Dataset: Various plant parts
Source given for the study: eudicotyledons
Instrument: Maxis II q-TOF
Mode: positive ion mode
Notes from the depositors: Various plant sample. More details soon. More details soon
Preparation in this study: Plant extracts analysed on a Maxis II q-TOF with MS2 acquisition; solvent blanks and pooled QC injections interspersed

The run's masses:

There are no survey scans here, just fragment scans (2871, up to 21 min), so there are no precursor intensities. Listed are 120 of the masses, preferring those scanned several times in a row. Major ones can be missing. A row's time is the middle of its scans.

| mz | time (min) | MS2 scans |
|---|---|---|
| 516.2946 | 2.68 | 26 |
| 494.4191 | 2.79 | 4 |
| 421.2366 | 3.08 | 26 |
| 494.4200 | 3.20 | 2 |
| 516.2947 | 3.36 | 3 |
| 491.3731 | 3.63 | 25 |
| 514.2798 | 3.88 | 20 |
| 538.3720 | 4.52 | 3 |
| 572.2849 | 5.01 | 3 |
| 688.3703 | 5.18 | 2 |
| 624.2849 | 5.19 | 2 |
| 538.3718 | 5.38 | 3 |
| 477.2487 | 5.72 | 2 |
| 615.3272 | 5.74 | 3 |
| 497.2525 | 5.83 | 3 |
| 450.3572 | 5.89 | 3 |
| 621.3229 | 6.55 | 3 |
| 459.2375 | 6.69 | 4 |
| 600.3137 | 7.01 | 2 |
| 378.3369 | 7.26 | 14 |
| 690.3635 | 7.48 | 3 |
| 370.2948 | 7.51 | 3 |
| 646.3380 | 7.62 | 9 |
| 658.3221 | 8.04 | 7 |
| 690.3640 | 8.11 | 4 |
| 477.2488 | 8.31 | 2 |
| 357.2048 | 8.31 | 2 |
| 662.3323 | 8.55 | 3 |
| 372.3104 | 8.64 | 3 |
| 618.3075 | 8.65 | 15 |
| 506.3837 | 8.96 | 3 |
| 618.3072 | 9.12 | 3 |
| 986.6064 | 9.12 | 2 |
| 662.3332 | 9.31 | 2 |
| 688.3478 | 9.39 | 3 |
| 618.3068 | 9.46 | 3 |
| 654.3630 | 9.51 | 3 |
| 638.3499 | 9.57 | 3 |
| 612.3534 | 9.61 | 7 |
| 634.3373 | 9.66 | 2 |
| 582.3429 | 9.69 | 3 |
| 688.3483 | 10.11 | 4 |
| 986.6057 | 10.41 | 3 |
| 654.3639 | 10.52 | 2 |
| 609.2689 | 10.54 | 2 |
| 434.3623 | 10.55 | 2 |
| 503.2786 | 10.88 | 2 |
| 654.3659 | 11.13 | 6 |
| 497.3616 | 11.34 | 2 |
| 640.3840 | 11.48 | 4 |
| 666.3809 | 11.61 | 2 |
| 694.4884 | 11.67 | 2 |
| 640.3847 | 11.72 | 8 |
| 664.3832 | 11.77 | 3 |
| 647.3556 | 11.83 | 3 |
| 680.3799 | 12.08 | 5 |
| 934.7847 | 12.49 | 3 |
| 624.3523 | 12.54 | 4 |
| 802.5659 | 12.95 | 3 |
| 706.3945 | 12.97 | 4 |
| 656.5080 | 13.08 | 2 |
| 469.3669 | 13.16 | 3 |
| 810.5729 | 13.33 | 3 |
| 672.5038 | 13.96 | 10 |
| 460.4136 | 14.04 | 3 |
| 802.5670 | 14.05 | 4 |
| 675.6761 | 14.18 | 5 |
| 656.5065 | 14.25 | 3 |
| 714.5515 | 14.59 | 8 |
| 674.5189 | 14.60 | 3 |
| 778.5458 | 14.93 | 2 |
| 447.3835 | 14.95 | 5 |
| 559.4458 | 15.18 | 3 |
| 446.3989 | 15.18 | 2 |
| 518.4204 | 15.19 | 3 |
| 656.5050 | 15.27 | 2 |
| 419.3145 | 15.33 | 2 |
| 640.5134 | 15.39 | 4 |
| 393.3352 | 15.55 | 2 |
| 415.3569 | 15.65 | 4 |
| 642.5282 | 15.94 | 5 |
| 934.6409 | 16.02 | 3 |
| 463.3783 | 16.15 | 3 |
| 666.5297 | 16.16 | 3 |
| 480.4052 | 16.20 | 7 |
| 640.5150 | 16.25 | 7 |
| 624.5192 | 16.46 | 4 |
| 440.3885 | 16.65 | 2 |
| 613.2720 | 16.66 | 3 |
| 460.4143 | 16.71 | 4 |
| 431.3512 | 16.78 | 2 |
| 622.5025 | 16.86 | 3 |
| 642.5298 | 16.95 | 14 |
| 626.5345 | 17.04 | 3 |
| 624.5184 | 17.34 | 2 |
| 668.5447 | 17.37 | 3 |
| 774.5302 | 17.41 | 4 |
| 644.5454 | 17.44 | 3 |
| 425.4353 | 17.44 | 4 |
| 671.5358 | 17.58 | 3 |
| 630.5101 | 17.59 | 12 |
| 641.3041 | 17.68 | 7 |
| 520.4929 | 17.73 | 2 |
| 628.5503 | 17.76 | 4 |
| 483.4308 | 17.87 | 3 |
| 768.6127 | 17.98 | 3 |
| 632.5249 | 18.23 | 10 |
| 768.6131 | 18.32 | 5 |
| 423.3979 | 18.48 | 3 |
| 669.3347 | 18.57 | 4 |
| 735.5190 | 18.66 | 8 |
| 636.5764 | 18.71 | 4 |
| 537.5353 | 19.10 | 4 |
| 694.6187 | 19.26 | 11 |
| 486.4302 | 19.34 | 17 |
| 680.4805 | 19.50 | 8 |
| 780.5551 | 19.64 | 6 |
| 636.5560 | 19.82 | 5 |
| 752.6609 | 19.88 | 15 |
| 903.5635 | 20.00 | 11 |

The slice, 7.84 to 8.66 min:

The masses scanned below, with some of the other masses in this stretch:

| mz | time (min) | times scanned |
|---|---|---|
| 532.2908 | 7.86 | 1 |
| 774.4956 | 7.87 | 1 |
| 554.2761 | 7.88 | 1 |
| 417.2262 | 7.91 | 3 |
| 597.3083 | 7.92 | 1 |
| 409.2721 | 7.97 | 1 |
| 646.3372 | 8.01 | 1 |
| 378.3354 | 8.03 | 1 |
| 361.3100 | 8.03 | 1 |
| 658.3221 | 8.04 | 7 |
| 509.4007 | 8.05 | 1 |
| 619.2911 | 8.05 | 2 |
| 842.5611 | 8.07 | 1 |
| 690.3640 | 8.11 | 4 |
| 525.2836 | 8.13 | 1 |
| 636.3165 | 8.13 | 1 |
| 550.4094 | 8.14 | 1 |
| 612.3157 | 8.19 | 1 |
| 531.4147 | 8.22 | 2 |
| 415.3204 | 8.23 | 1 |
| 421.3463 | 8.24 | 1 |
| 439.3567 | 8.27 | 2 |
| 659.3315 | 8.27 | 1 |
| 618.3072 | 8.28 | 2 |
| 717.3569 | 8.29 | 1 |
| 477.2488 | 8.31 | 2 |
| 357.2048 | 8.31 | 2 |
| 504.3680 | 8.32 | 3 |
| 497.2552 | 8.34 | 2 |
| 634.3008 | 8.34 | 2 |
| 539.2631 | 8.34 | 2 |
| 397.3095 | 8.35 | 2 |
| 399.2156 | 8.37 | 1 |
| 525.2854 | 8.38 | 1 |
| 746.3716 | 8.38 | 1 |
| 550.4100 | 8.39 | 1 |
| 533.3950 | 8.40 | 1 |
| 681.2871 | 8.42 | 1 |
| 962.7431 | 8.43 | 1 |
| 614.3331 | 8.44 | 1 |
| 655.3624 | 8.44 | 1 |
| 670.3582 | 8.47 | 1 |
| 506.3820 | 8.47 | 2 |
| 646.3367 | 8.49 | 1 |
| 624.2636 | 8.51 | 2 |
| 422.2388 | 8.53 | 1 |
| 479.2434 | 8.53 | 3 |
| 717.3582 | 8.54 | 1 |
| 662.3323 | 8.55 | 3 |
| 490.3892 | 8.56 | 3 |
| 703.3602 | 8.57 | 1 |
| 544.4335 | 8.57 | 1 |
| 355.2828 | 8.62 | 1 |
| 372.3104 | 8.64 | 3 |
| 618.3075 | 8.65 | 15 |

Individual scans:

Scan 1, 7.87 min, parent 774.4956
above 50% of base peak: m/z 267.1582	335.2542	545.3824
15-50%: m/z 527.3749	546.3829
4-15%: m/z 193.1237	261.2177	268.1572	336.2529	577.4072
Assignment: Best ion formula, uncertain: C40H72NO13+.

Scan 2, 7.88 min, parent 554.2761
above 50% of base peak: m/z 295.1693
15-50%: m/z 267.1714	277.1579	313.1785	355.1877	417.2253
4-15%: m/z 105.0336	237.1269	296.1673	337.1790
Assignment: C31H40NO8+; most likely C31H36O8 as [M+NH4]+. No structure assigned. Likely class: Prenol lipids.
Peak formulas, by exact mass: 105.0336 = C7H5O+; 237.1269 = C17H17O+; 277.1579 = C20H21O+; 295.1693 = C20H23O2+; 313.1785 = C20H25O3+; 337.1790 = C22H25O3+; 355.1877 = C22H27O4+; 417.2253 = C24H33O6+

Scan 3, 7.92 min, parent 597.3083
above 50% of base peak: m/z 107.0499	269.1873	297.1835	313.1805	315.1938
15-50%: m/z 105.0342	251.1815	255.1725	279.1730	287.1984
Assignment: Unknown.

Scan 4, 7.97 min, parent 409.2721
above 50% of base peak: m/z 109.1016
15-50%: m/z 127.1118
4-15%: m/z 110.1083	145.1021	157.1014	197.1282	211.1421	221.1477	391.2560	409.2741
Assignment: Ion formula C27H37O3+; adduct and structure open. Likely class: Prenol lipids.
Candidates for C27H36O3 [M+H]+, with the chance of each: CC(C=CC=O)=CC=CC=C(C)C=CC=C(C)C=CC(=O)C1(C)CC(O)CC1(C)C, p=11%; CC(=O)CCCC(C)(C)C(=O)C=CC(C)=CC=CC(C)=CC=CC=C(C)C=CC=O, p=8%; something else, p=81%
Peak formulas, by exact mass: 109.1016 = C8H13+; 127.1118 = C8H15O+; 157.1014 = C12H13+; 409.2741 = C27H37O3+ precursor

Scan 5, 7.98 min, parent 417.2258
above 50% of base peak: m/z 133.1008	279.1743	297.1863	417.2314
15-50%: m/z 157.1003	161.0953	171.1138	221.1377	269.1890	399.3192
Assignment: Small ions: 157.1003 C12H13+.

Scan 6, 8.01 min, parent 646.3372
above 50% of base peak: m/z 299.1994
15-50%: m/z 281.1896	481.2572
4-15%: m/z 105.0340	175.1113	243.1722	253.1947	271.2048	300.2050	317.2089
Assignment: Best ion formula, uncertain: C38H48NO8+.
Peak formulas, by exact mass: 105.0340 = C7H5O+; 175.1113 = C12H15O+; 243.1722 = C17H23O+; 253.1947 = C19H25+; 271.2048 = C19H27O+; 281.1896 = C20H25O+; 299.1994 = C20H27O2+; 317.2089 = C20H29O3+; 481.2572 = C29H37O6+

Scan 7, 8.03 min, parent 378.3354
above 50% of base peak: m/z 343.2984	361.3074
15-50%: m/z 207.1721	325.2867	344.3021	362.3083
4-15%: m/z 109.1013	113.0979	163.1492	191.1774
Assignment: C24H44NO2+; most likely C24H40O2 as [M+NH4]+. No structure assigned. Likely class: Steroids and steroid derivatives.
Candidates for C24H40O2 [M+NH4]+, with the chance of each: Aglaiabbreviatin C, CC(=O)C1CCC2(C)C1CCC1C3(C)CCC(O)C(C)(C)C3CCC12C, p=14%; something else, p=86%
Peak formulas, by exact mass: 109.1013 = C8H13+; 325.2867 = C24H37+ (loss of 2 H2O + NH3); 343.2984 = C24H39O+ (loss of H2O + NH3); 361.3074 = C24H41O2+ (loss of NH3)

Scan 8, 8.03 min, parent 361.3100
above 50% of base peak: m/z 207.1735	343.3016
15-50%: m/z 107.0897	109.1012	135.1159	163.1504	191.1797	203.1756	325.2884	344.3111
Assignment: Elutes with scan 7, and the two masses fit one molecule, C24H40O2, as [M+NH4]+ there and [M+H]+ here. So this ion is probably C24H41O2+.

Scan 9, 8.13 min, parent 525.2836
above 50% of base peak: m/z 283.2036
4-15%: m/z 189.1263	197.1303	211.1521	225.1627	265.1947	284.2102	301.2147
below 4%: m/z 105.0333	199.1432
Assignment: Ion formula C31H41O7+; adduct and structure open.
Peak formulas, by exact mass: 189.1263 = C13H17O+; 225.1627 = C17H21+; 265.1947 = C20H25+; 283.2036 = C20H27O+; 301.2147 = C20H29O2+

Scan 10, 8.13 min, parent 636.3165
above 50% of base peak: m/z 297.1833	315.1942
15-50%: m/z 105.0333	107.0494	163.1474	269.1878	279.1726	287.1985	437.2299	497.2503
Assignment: C36H46NO9+; most likely C36H42O9 as [M+NH4]+. No structure assigned.
Peak formulas, by exact mass: 105.0333 = C7H5O+; 107.0494 = C7H7O+; 163.1474 = C12H19+; 269.1878 = C19H25O+; 279.1726 = C20H23O+; 287.1985 = C19H27O2+; 297.1833 = C20H25O2+; 315.1942 = C20H27O3+; 437.2299 = C27H33O5+; 497.2503 = C29H37O7+

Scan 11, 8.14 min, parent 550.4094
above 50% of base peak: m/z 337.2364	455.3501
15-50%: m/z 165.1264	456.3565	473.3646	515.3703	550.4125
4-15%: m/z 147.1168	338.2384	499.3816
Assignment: C32H56NO6+; most likely C32H52O6 as [M+NH4]+. No structure assigned.
Peak formulas, by exact mass: 147.1168 = C11H15+; 165.1264 = C11H17O+; 337.2364 = C20H33O4+; 455.3501 = C30H47O3+; 456.3565 = C30H48O3+•; 515.3703 = C32H51O5+ (loss of H2O + NH3); 550.4125 = C32H56NO6+ precursor

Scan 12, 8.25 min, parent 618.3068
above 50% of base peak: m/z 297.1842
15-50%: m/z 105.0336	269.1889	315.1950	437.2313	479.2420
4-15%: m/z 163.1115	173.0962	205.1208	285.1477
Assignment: C36H40O8, [M+NH4]+: CC(=O)OC12CC(C)C(OC(=O)c3ccccc3)C1C=C(C)C(OC(=O)c1ccccc1)CC(=O)C(C)(C)C=CC(C)C2=O or an isomer (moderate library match). Compound class: Prenol lipids.
Peak formulas, by exact mass: 105.0336 = C7H5O+; 173.0962 = C12H13O+; 205.1208 = C13H17O2+; 269.1889 = C19H25O+; 285.1477 = C18H21O3+; 297.1842 = C20H25O2+; 315.1950 = C20H27O3+; 479.2420 = C29H35O6+

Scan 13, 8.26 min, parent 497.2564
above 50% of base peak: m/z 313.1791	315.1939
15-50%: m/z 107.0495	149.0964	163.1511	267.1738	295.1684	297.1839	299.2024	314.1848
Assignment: Small ions: 149.0964 C10H13O+, 107.0495 C7H7O+.

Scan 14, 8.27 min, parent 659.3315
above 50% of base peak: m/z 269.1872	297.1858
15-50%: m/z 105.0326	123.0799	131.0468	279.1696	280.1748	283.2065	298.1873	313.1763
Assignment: Ion formula C38H47N2O8+; adduct and structure open. Another ion of the same compound would help confirm this.
Peak formulas, by exact mass: 105.0326 = C7H5O+; 123.0799 = C8H11O+; 279.1696 = C15H23N2O3+; 280.1748 = C12H26NO6+; 297.1858 = C20H25O2+; 313.1763 = C15H25N2O5+

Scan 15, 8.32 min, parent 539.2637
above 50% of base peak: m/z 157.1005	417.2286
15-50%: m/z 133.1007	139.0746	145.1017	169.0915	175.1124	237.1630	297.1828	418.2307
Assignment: Small ions: 157.1005 C12H13+, 145.1017 C11H13+.

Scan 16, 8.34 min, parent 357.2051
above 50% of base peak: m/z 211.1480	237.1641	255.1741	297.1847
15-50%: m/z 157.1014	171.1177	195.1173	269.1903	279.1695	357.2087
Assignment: Neutral losses: C2H4O2 to 297.1847, C6H10O4 to 211.1480. Small ions: 157.1014 C12H13+.

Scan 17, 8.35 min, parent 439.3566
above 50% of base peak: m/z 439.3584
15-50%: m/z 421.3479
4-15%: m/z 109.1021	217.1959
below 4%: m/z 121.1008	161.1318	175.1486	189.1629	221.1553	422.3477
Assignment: Ion formula C30H47O2+; adduct and structure open. A better scan would help confirm this.

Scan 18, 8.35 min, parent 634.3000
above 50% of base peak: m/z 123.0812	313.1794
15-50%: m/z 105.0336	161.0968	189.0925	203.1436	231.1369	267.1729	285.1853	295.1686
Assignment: C36H44NO9+; most likely C36H40O9 as [M+NH4]+. No structure assigned.
Peak formulas, by exact mass: 105.0336 = C7H5O+; 203.1436 = C14H19O+; 231.1369 = C15H19O2+; 267.1729 = C19H23O+; 285.1853 = C19H25O2+; 295.1686 = C20H23O2+; 313.1794 = C20H25O3+

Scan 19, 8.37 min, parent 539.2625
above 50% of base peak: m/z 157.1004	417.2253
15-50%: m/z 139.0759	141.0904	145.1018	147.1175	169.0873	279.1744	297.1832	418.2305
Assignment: Small ions: 157.1004 C12H13+, 139.0759 C8H11O2+.

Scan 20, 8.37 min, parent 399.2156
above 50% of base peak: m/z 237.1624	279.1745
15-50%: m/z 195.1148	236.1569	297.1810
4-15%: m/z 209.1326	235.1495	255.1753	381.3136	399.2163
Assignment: Ion formula C24H31O5+; adduct and structure open. Another ion of the same compound would help confirm this.
Peak formulas, by exact mass: 209.1326 = C16H17+; 237.1624 = C18H21+; 279.1745 = C20H23O+; 399.2163 = C24H31O5+ precursor

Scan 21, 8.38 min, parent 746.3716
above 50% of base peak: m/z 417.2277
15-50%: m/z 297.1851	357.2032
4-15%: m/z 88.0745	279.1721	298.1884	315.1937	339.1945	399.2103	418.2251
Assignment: Best ion formula, uncertain: C39H56NO13+.
Peak formulas, by exact mass: 279.1721 = C20H23O+; 297.1851 = C20H25O2+; 315.1937 = C20H27O3+; 339.1945 = C22H27O3+; 357.2032 = C22H29O4+; 399.2103 = C31H27+; 418.2251 = C16H36NO11+

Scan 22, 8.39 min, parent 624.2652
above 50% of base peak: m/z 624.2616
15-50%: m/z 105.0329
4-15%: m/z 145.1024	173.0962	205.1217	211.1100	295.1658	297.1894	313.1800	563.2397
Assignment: No annotation.

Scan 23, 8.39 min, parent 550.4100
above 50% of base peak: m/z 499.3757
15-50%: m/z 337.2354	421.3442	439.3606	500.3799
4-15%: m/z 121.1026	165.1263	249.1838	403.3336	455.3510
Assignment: C32H56NO6+; most likely C32H52O6 as [M+NH4]+. No structure assigned.

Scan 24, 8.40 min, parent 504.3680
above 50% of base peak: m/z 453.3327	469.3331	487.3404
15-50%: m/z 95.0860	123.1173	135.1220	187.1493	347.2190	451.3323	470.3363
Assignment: Ion formula C30H50NO5+; adduct and structure open. A better scan would help confirm this.

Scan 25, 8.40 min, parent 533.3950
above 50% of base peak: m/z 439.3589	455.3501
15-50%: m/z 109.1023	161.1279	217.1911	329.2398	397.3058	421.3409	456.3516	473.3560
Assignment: Unknown.

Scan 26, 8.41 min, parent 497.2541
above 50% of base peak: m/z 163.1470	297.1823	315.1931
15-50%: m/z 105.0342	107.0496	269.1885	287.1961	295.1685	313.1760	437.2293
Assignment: Small ions: 163.1470 C12H19+, 107.0496 C7H7O+.

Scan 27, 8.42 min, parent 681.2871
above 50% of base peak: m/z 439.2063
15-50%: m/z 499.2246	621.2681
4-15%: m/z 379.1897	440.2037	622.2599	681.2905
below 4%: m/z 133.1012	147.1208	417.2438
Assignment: C35H46NaO12+; most likely C35H46O12 as [M+Na]+. No structure assigned.
Candidates for C35H46O12 [M+Na]+, with the chance of each: CC(=O)OC1CC(C)(O)CC2C1(OC(C)=O)CC1(C)C(OC(C)=O)C3C(OC(=O)c4ccccc4)C(C)CC3(O)C(OC(C)=O)C21C, p=7%; CC(=O)OC1C2C(OC(=O)c3ccccc3)C(C)CC2(O)C(OC(C)=O)C2(C)C3CC(C)(OC(C)=O)CC(O)C3(OC(C)=O)CC12C, p=4%; something else, p=89%
Peak formulas, by exact mass: 379.1897 = C24H27O4+; 439.2063 = C24H32NaO6+; 440.2037 = C22H32O9+•; 681.2905 = C35H46NaO12+ precursor

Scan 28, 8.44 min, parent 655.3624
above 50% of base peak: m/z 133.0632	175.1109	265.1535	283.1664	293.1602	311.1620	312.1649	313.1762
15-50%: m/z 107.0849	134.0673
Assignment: Small ions: 107.0849 C8H11+.

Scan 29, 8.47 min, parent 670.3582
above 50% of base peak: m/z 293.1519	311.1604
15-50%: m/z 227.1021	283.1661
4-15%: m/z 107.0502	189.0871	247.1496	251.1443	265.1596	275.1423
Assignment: Ion formula C37H52NO10+; adduct and structure open. A better scan would help confirm this.

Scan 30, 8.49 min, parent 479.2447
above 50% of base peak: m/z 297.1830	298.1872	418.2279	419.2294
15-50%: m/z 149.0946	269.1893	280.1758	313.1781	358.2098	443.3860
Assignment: Unassigned.

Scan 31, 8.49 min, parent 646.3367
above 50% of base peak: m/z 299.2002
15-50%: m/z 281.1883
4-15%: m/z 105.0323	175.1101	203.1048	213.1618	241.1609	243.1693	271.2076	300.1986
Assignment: Best ion formula, uncertain: C38H48NO8+.
Peak formulas, by exact mass: 105.0323 = C7H5O+; 175.1101 = C12H15O+; 203.1048 = C13H15O2+; 213.1618 = C16H21+; 281.1883 = C20H25O+; 299.2002 = C20H27O2+

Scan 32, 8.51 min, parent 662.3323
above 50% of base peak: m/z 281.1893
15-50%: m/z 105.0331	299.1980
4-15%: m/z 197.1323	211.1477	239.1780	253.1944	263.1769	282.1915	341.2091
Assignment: Ranked ion formulas (unconfirmed): C38H48NO9+, score 0.24.

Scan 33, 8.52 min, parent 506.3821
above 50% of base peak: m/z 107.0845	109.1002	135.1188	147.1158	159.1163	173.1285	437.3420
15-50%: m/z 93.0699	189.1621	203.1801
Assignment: C30H52NO5+; most likely C30H48O5 as [M+NH4]+. No structure assigned. A better scan would help confirm this.
Peak formulas, by exact mass: 93.0699 = C7H9+; 107.0845 = C8H11+; 109.1002 = C8H13+; 147.1158 = C11H15+; 159.1163 = C12H15+; 189.1621 = C14H21+; 203.1801 = C15H23+

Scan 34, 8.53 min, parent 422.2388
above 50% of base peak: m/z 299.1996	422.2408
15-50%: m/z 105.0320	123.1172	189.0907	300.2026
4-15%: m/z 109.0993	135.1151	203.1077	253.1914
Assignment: Best ion formula, uncertain: C27H33O4+. What was isolated is the M+1 isotope of that ion.

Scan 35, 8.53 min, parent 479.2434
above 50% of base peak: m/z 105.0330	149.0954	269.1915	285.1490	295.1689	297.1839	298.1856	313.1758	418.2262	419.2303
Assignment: Best ion formula, uncertain: C29H35O6+. A better scan would help confirm this.

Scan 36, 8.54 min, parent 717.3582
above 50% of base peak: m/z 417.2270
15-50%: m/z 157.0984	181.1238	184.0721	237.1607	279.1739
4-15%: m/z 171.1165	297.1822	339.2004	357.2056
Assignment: Small ions: 171.1165 C13H15+.

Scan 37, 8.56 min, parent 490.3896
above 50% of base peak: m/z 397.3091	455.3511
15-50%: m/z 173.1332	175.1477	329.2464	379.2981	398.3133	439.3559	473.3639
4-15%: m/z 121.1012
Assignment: Best ion formula, uncertain: C30H52NO4+.
Peak formulas, by exact mass: 175.1477 = C13H19+; 329.2464 = C22H33O2+; 379.2981 = C27H39O+; 397.3091 = C27H41O2+; 455.3511 = C30H47O3+ (loss of H2O + NH3); 473.3639 = C30H49O4+ (loss of NH3)

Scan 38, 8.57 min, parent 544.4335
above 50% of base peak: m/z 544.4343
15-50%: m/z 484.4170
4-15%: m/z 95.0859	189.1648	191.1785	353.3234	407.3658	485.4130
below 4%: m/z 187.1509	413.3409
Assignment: Best ion formula, uncertain: C34H58NO4+.

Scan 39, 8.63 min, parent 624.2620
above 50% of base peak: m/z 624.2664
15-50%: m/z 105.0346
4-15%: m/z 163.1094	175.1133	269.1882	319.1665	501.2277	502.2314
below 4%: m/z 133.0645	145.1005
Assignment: Small ions: 145.1005 C11H13+.

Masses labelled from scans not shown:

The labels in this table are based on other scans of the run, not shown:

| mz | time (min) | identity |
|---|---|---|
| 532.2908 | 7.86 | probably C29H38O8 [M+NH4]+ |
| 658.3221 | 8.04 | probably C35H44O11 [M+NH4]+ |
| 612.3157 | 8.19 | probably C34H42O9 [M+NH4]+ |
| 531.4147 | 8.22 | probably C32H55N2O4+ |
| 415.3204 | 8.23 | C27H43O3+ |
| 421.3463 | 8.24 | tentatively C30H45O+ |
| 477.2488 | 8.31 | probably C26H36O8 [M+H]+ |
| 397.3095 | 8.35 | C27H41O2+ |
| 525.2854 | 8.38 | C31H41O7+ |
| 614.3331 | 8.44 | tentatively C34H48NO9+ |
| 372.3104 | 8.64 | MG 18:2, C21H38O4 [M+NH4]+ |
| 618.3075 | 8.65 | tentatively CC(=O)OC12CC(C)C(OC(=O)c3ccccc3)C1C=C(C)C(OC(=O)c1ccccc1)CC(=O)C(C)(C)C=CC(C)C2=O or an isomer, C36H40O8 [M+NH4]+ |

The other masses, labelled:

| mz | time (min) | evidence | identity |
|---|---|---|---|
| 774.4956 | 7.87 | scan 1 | tentatively C40H72NO13+ |
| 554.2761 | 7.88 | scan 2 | probably C31H36O8 [M+NH4]+ |
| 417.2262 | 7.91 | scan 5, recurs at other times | unlabelled (perhaps background, or a peak's tail) |
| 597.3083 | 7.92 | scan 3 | unlabelled |
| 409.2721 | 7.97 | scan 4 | C27H37O3+ |
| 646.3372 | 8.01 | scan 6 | tentatively C38H48NO8+ |
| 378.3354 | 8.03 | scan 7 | probably C24H40O2 [M+NH4]+ |
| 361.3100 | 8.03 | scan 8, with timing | probably [M+H]+ of the molecule that gives 378.3354 (C24H40O2) |
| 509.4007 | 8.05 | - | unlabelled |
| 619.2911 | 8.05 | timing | probably [M+H]+ of the molecule that gives 636.3165 (C36H42O9) |
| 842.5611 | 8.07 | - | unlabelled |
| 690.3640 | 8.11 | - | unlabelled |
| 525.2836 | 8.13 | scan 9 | C31H41O7+ |
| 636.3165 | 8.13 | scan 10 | probably C36H42O9 [M+NH4]+ |
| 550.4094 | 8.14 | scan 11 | probably C32H52O6 [M+NH4]+ |
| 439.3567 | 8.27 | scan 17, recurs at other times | probably C30H47O2+ (perhaps background, or a peak's tail) |
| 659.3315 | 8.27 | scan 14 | probably C38H47N2O8+ |
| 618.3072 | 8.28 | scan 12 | tentatively CC(=O)OC12CC(C)C(OC(=O)c3ccccc3)C1C=C(C)C(OC(=O)c1ccccc1)CC(=O)C(C)(C)C=CC(C)C2=O or an isomer, C36H40O8 [M+NH4]+ |
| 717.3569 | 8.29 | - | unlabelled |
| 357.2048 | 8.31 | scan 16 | unlabelled |
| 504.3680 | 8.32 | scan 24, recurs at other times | probably C30H50NO5+ (perhaps background, or a peak's tail) |
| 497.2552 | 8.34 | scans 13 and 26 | unlabelled |
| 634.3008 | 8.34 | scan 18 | probably C36H40O9 [M+NH4]+ |
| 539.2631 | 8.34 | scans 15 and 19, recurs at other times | unlabelled (perhaps background, or a peak's tail) |
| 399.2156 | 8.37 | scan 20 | probably C24H31O5+ |
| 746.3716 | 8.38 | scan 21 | tentatively C39H56NO13+ |
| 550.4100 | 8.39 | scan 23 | probably C32H52O6 [M+NH4]+ |
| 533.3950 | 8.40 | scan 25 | unlabelled |
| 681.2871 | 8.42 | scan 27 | probably C35H46O12 [M+Na]+ |
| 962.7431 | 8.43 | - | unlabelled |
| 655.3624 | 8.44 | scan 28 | unlabelled |
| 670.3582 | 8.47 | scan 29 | probably C37H52NO10+ |
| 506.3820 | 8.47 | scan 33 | probably C30H48O5 [M+NH4]+ |
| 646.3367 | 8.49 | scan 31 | tentatively C38H48NO8+ |
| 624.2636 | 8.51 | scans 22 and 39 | unlabelled |
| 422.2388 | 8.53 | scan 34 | perhaps an isotope peak of C27H33O4+ |
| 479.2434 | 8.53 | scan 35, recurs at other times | tentatively C29H35O6+ (perhaps background, or a peak's tail) |
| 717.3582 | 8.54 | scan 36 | unlabelled |
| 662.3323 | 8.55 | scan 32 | unlabelled |
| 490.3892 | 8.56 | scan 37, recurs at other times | tentatively C30H52NO4+ (perhaps background, or a peak's tail) |
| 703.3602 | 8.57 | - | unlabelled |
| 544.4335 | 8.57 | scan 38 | tentatively C34H58NO4+ |
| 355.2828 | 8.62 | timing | probably [M+H]+ of the molecule that gives 372.3104 (MG 18:2) |

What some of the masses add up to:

- At 8.03 min, 2 masses probably come from one molecule, C24H40O2: 378.3354 [M+NH4]+ and 361.3100 [M+H]+.
- At 8.13 min, 2 masses probably come from one molecule, C36H42O9: 636.3165 [M+NH4]+ and 619.2911 [M+H]+.
- At 8.64 min, 2 masses probably come from one molecule, MG 18:2 (C21H38O4): 372.3104 [M+NH4]+ and 355.2828 [M+H]+.